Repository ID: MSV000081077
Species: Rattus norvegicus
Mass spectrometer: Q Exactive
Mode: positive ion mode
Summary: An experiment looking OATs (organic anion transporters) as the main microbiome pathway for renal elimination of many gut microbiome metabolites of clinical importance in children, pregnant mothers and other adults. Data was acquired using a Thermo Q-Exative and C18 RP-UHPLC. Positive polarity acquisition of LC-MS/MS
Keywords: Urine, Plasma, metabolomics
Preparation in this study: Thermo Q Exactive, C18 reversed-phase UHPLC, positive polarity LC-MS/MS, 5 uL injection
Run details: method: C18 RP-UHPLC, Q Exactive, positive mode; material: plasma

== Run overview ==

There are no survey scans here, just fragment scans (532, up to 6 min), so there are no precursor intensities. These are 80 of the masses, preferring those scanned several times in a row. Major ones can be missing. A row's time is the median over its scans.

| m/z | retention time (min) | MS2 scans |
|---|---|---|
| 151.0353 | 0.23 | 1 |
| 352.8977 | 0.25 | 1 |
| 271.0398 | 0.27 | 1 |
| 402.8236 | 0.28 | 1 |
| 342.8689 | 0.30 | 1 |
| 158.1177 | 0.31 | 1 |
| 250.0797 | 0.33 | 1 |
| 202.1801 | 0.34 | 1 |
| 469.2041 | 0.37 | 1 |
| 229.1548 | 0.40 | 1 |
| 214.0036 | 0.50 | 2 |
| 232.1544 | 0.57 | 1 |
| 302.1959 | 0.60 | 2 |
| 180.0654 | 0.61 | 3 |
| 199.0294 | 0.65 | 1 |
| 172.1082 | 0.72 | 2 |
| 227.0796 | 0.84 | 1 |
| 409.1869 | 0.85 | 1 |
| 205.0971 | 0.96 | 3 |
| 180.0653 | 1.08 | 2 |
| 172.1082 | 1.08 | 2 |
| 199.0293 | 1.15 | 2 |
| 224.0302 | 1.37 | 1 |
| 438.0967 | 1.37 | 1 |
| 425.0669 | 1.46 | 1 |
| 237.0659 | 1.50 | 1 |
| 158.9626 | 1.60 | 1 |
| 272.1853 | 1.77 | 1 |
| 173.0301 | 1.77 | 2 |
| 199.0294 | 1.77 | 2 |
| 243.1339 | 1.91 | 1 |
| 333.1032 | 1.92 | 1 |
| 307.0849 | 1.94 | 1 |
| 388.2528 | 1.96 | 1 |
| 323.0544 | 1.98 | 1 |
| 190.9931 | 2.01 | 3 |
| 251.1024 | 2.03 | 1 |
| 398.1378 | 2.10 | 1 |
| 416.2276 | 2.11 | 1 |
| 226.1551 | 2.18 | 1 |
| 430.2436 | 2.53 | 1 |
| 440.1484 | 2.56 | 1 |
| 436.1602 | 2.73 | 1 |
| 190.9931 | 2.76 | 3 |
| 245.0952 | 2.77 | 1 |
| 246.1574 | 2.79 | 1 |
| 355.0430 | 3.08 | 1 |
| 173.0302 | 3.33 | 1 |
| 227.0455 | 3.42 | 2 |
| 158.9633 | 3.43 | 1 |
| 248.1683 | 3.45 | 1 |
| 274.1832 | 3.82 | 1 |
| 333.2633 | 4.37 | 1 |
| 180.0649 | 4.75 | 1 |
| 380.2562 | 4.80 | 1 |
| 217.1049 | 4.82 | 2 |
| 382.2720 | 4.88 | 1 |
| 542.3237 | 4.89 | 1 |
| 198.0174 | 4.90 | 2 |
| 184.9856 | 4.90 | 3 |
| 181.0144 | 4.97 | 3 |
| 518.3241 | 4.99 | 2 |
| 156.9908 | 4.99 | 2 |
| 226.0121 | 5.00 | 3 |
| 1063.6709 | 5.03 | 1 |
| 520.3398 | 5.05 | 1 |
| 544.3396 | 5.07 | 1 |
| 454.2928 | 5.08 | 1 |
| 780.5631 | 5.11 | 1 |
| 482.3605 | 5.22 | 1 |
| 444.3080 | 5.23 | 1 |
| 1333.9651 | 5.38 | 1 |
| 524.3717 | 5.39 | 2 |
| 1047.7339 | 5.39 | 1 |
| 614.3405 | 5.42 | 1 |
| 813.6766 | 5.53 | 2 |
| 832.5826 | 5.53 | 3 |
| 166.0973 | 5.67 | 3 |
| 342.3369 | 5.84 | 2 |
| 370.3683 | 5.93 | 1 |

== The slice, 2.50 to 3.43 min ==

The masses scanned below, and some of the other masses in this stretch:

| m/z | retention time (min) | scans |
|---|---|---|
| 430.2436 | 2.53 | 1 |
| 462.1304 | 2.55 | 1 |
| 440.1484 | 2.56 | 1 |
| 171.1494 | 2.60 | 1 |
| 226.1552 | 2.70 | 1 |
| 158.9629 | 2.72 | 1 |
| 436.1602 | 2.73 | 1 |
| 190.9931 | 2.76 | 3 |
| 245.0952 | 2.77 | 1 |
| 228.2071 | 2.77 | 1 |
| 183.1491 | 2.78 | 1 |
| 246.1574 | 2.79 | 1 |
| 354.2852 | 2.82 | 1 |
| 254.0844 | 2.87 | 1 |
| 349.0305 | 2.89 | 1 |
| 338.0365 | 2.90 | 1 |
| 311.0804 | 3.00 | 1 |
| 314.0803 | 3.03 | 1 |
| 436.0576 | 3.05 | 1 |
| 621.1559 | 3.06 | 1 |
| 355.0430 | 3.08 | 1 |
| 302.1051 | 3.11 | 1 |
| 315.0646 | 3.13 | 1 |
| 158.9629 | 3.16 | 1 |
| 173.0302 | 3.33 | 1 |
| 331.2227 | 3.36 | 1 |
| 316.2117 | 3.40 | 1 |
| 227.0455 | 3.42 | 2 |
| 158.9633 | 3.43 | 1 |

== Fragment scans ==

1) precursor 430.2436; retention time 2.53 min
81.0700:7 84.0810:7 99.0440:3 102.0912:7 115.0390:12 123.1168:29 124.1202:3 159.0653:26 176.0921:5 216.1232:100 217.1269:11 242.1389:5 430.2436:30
Ion formula C21H36NO8+; adduct and structure open. Likely class: Carboxylic acids and derivatives.
Assigned peaks: m/z 430.2436 C21H36NO8+ precursor; m/z 242.1389 C12H20NO4+; m/z 216.1232 C10H18NO4+; m/z 176.0921 C7H14NO4+; m/z 159.0653 C7H11O4+; m/z 123.1168 C9H15+; m/z 115.0390 C5H7O3+; m/z 102.0912 C5H12NO+; m/z 84.0810 C5H10N+; m/z 81.0700 C6H9+

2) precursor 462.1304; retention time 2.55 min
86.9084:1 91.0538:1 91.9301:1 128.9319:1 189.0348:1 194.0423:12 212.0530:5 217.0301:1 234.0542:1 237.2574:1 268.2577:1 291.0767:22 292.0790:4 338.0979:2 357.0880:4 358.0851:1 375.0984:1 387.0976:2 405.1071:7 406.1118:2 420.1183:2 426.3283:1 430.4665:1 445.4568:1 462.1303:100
Likely formula C19H25N3O7S ([M+Na]+, ion C19H25N3NaO7S+).
Possible structures for C19H25N3O7S [M+Na]+ (probability): CC(=O)NC(CCC(=O)NC(CSCc1ccccc1)C(=O)NCC(=O)O)C(=O)O (in silico): 22%; not listed: 78%
Assigned peaks: m/z 462.1303 C19H25N3NaO7S+ precursor; m/z 387.0976 C17H20N2NaO5S+; m/z 375.0984 C16H20N2NaO5S+; m/z 358.0851 C17H16N3O4S+; m/z 357.0880 C16H18N2NaO4S+; m/z 338.0979 C14H16N3O7+; m/z 217.0301 C10H10NaO2S+; m/z 194.0423 C7H9NNaO4+; m/z 189.0348 C9H10NaOS+; m/z 91.0538 C7H7+

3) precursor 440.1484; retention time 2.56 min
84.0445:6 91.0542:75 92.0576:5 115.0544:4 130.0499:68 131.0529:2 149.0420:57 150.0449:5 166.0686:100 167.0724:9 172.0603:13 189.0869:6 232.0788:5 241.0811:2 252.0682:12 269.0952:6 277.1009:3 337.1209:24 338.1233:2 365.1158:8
Elutes with scan 2, and together they fit one molecule, C19H25N3O7S, as [M+Na]+ there and [M+H]+ here. That would make the ion C19H26N3O7S+.
Possible structures for C19H25N3O7S [M+H]+ (probability): CC(=O)NC(CCC(=O)NC(CSCc1ccccc1)C(=O)NCC(=O)O)C(=O)O (in silico): 22%; not listed: 78%
Assigned peaks: m/z 365.1158 C17H21N2O5S+; m/z 337.1209 C16H21N2O4S+; m/z 269.0952 C12H17N2O3S+; m/z 252.0682 C12H14NO3S+; m/z 232.0788 C13H14NOS+; m/z 189.0869 C7H13N2O4+; m/z 172.0603 C7H10NO4+; m/z 166.0686 C9H12NS+; m/z 149.0420 C9H9S+; m/z 130.0499 C5H8NO3+; m/z 115.0544 C9H7+; m/z 91.0542 C7H7+; m/z 84.0445 C4H6NO+

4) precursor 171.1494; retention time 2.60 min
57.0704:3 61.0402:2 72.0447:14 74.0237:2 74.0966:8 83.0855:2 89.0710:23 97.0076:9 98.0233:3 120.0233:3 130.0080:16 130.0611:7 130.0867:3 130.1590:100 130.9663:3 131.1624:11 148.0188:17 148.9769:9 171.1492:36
Ion formula C9H19N2O+; adduct and structure open. This scan alone may not settle the call. Much of the strong signal is not assigned to this ion.

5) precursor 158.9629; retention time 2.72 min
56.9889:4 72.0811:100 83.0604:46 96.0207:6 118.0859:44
Formula: undetermined. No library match.

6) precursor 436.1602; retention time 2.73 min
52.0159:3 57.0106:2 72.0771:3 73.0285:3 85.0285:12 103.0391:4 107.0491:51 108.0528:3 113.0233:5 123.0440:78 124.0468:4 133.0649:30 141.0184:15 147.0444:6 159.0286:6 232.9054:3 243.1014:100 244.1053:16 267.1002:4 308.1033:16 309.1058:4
Likely formula C21H22O9 ([M+NH4]+, ion C21H26NO9+). Likely class: Isoflavonoids.
Possible structures for C21H22O9 [M+NH4]+ (probability): Equol 7-O-glucuronide, O=C(O)C1OC(Oc2ccc3c(c2)OCC(c2ccc(O)cc2)C3)C(O)C(O)C1O: 27%; Equol 4'-O-glucuronide, O=C(O)C1OC(Oc2ccc(C3COc4cc(O)ccc4C3)cc2)C(O)C(O)C1O: 9%; not listed: 64%
Assigned peaks: m/z 308.1033 C19H16O4+•; m/z 243.1014 C15H15O3+; m/z 159.0286 C6H7O5+; m/z 147.0444 C9H7O2+; m/z 141.0184 C6H5O4+; m/z 133.0649 C9H9O+; m/z 123.0440 C7H7O2+; m/z 113.0233 C5H5O3+; m/z 107.0491 C7H7O+; m/z 85.0285 C4H5O2+

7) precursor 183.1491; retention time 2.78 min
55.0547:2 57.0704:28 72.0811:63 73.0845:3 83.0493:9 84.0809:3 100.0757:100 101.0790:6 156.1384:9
Ion formula C10H19N2O+; adduct and structure open.
Assigned peaks: m/z 156.1384 C9H18NO+; m/z 100.0757 C5H10NO+; m/z 83.0493 C5H7O+; m/z 72.0811 C4H10N+; m/z 57.0704 C4H9+

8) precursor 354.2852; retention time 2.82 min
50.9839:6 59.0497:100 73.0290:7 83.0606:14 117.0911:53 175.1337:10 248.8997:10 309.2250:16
Likely formula C17H36O6 ([M+NH4]+, ion C17H40NO6+). Likely class: Organooxygen compounds.
Possible structures for C17H36O6 [M+NH4]+ (probability): CCOCC(C)OCC(C)OCC(C)OCC(C)OCC(C)O: 46%; CCOC(C)COC(C)COC(C)COC(C)COC(C)CO: 29%; not listed: 25%
Assigned peaks: m/z 175.1337 C9H19O3+; m/z 117.0911 C6H13O2+; m/z 73.0290 C3H5O2+; m/z 59.0497 C3H7O+

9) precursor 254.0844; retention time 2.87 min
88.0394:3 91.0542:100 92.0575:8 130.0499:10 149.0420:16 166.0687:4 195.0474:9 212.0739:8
Likely Benzylmercapturic acid, CC(=O)NC(CSCc1ccccc1)C(=O)O (C12H15NO3S, [M+H]+). Likely class: Carboxylic acids and derivatives.
Possible structures for C12H15NO3S [M+H]+ (probability): Benzylmercapturic acid, CC(=O)NC(CSCc1ccccc1)C(=O)O: 78%; not listed: 22%
Assigned peaks: m/z 212.0739 C10H14NO2S+; m/z 195.0474 C10H11O2S+ (piece *C(CSCc1ccccc1)C(=O)O); m/z 149.0420 C9H9S+; m/z 130.0499 C5H8NO3+ (piece *CC(NC(C)=O)C(=O)O); m/z 91.0542 C7H7+ benzyl/tropylium

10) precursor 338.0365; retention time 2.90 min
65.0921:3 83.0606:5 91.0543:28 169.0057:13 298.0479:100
Low-mass fragments fit 91.0543 C7H7+, 83.0606 C4H7N2+. Formula: undetermined. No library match.

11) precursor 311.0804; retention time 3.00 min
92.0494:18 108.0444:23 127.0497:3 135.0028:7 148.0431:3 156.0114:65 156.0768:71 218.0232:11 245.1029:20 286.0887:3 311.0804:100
Level 2: Sulfadimethoxine | C12H14N4O4S | [M+H]+ | COc1cc(NS(=O)(=O)c2ccc(N)cc2)nc(OC)n1 The isomer Sulfadoxine (COc1ncnc(NS(=O)(=O)c2ccc(N)cc2)c1OC) fits about as well. Class: Benzenoids / Benzene and substituted derivatives.
Assigned peaks: m/z 311.0804 C12H15N4O4S+ precursor; m/z 245.1029 C12H13N4O2+; m/z 218.0232 C6H8N3O4S+; m/z 156.0768 C6H10N3O2+; m/z 156.0114 C6H6NO2S+; m/z 127.0497 C5H7N2O2+; m/z 108.0444 C6H6NO+; m/z 92.0494 C6H6N+

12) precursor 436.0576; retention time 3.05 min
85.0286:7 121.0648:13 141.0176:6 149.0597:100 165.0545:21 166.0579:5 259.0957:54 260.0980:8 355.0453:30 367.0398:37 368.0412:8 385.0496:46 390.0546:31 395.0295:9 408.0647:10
Low-mass fragments fit 121.0648 C8H9O+, 85.0286 C4H5O2+. Candidate ion formulas, none certain: C14H19N3O9PS+, score 0.29; C15H19ClN3O8S+, score 0.12. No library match.

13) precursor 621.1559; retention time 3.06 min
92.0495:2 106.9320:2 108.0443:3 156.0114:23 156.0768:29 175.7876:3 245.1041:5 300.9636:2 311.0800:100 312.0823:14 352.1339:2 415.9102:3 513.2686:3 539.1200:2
Appears at about the same time as scan 11, and the two masses fit one molecule, C12H14N4O4S, as [M+H]+ there and [2M+H]+ here. That would make the ion C24H29N8O8S2+.
Assigned peaks: m/z 245.1041 C12H13N4O2+; m/z 156.0768 C6H10N3O2+; m/z 156.0114 C6H6NO2S+

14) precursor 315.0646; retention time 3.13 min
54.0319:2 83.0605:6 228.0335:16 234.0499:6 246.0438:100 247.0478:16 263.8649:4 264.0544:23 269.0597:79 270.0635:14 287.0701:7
Formula C12H14N2O6S ([M+H]+), rings plus double bonds: 7. No structure assigned.
Assigned peaks: m/z 287.0701 C11H15N2O5S+; m/z 269.0597 C11H13N2O4S+; m/z 246.0438 C9H12NO5S+; m/z 228.0335 C9H10NO4S+; m/z 83.0605 C4H7N2+

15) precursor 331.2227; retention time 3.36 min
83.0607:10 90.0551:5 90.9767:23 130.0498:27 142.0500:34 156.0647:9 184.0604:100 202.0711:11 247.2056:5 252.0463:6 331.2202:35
Low-mass fragments fit 142.0500 C6H8NO3+, 130.0498 C5H8NO3+, 83.0607 C4H7N2+. Formula: undetermined. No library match.

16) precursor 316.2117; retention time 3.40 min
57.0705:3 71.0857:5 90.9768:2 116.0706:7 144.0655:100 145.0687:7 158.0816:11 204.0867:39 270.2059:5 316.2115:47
Likely formula C16H29NO5 ([M+H]+, ion C16H30NO5+). Likely class: Carboxylic acids and derivatives.
Assigned peaks: m/z 316.2115 C16H30NO5+ precursor; m/z 270.2059 C15H28NO3+; m/z 204.0867 C8H14NO5+; m/z 158.0816 C7H12NO3+; m/z 144.0655 C6H10NO3+; m/z 116.0706 C5H10NO2+; m/z 71.0857 C5H11+

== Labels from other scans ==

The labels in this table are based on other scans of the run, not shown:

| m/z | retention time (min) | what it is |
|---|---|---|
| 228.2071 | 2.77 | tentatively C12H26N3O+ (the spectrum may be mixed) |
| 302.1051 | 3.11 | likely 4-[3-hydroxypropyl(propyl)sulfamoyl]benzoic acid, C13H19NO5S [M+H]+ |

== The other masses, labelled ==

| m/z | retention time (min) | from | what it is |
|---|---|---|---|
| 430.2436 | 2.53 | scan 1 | C21H36NO8+ |
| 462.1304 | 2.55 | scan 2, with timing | probably [M+Na]+ of the molecule that gives 440.1484 (C19H25N3O7S) |
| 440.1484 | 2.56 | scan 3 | probably C19H25N3O7S [M+H]+ |
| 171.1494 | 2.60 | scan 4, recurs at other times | probably C9H19N2O+ (the spectrum may be mixed) (perhaps background, or a peak's tail) |
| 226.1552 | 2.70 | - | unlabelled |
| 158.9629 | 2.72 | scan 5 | unlabelled |
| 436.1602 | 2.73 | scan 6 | probably C21H22O9 [M+NH4]+ |
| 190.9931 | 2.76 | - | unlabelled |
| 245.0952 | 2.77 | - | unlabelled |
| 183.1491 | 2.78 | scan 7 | C10H19N2O+ |
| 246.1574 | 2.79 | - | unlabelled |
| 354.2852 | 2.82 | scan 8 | probably C17H36O6 [M+NH4]+ |
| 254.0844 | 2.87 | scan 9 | likely Benzylmercapturic acid, C12H15NO3S [M+H]+ |
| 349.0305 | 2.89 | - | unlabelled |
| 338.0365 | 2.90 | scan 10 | unlabelled |
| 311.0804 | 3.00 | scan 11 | putatively Sulfadimethoxine or an isomer, C12H14N4O4S [M+H]+, often an added standard |
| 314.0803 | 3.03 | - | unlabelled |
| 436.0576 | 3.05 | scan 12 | unlabelled |
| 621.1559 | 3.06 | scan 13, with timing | probably [2M+H]+ of the molecule that gives 311.0804 (putatively Sulfadimethoxine or an isomer), often an added standard |
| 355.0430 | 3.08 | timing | probably [M+2Na-H]+ of the molecule that gives 311.0804 (putatively Sulfadimethoxine or an isomer), often an added standard |
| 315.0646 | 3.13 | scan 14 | probably C12H14N2O6S [M+H]+ |
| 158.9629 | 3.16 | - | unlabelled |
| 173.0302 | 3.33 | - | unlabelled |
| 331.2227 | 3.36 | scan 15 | unlabelled |
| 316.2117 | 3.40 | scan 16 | probably C16H29NO5 [M+H]+ |
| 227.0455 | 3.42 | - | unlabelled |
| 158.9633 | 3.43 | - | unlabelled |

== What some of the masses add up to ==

- At 2.56 min, 2 masses probably come from one molecule, C19H25N3O7S: 440.1484 [M+H]+ and 462.1304 [M+Na]+.
- At 3.00 min, 3 masses probably come from one molecule, putatively Sulfadimethoxine or an isomer (C12H14N4O4S), often an added standard: 311.0804 [M+H]+, 355.0430 [M+2Na-H]+ and 621.1559 [2M+H]+.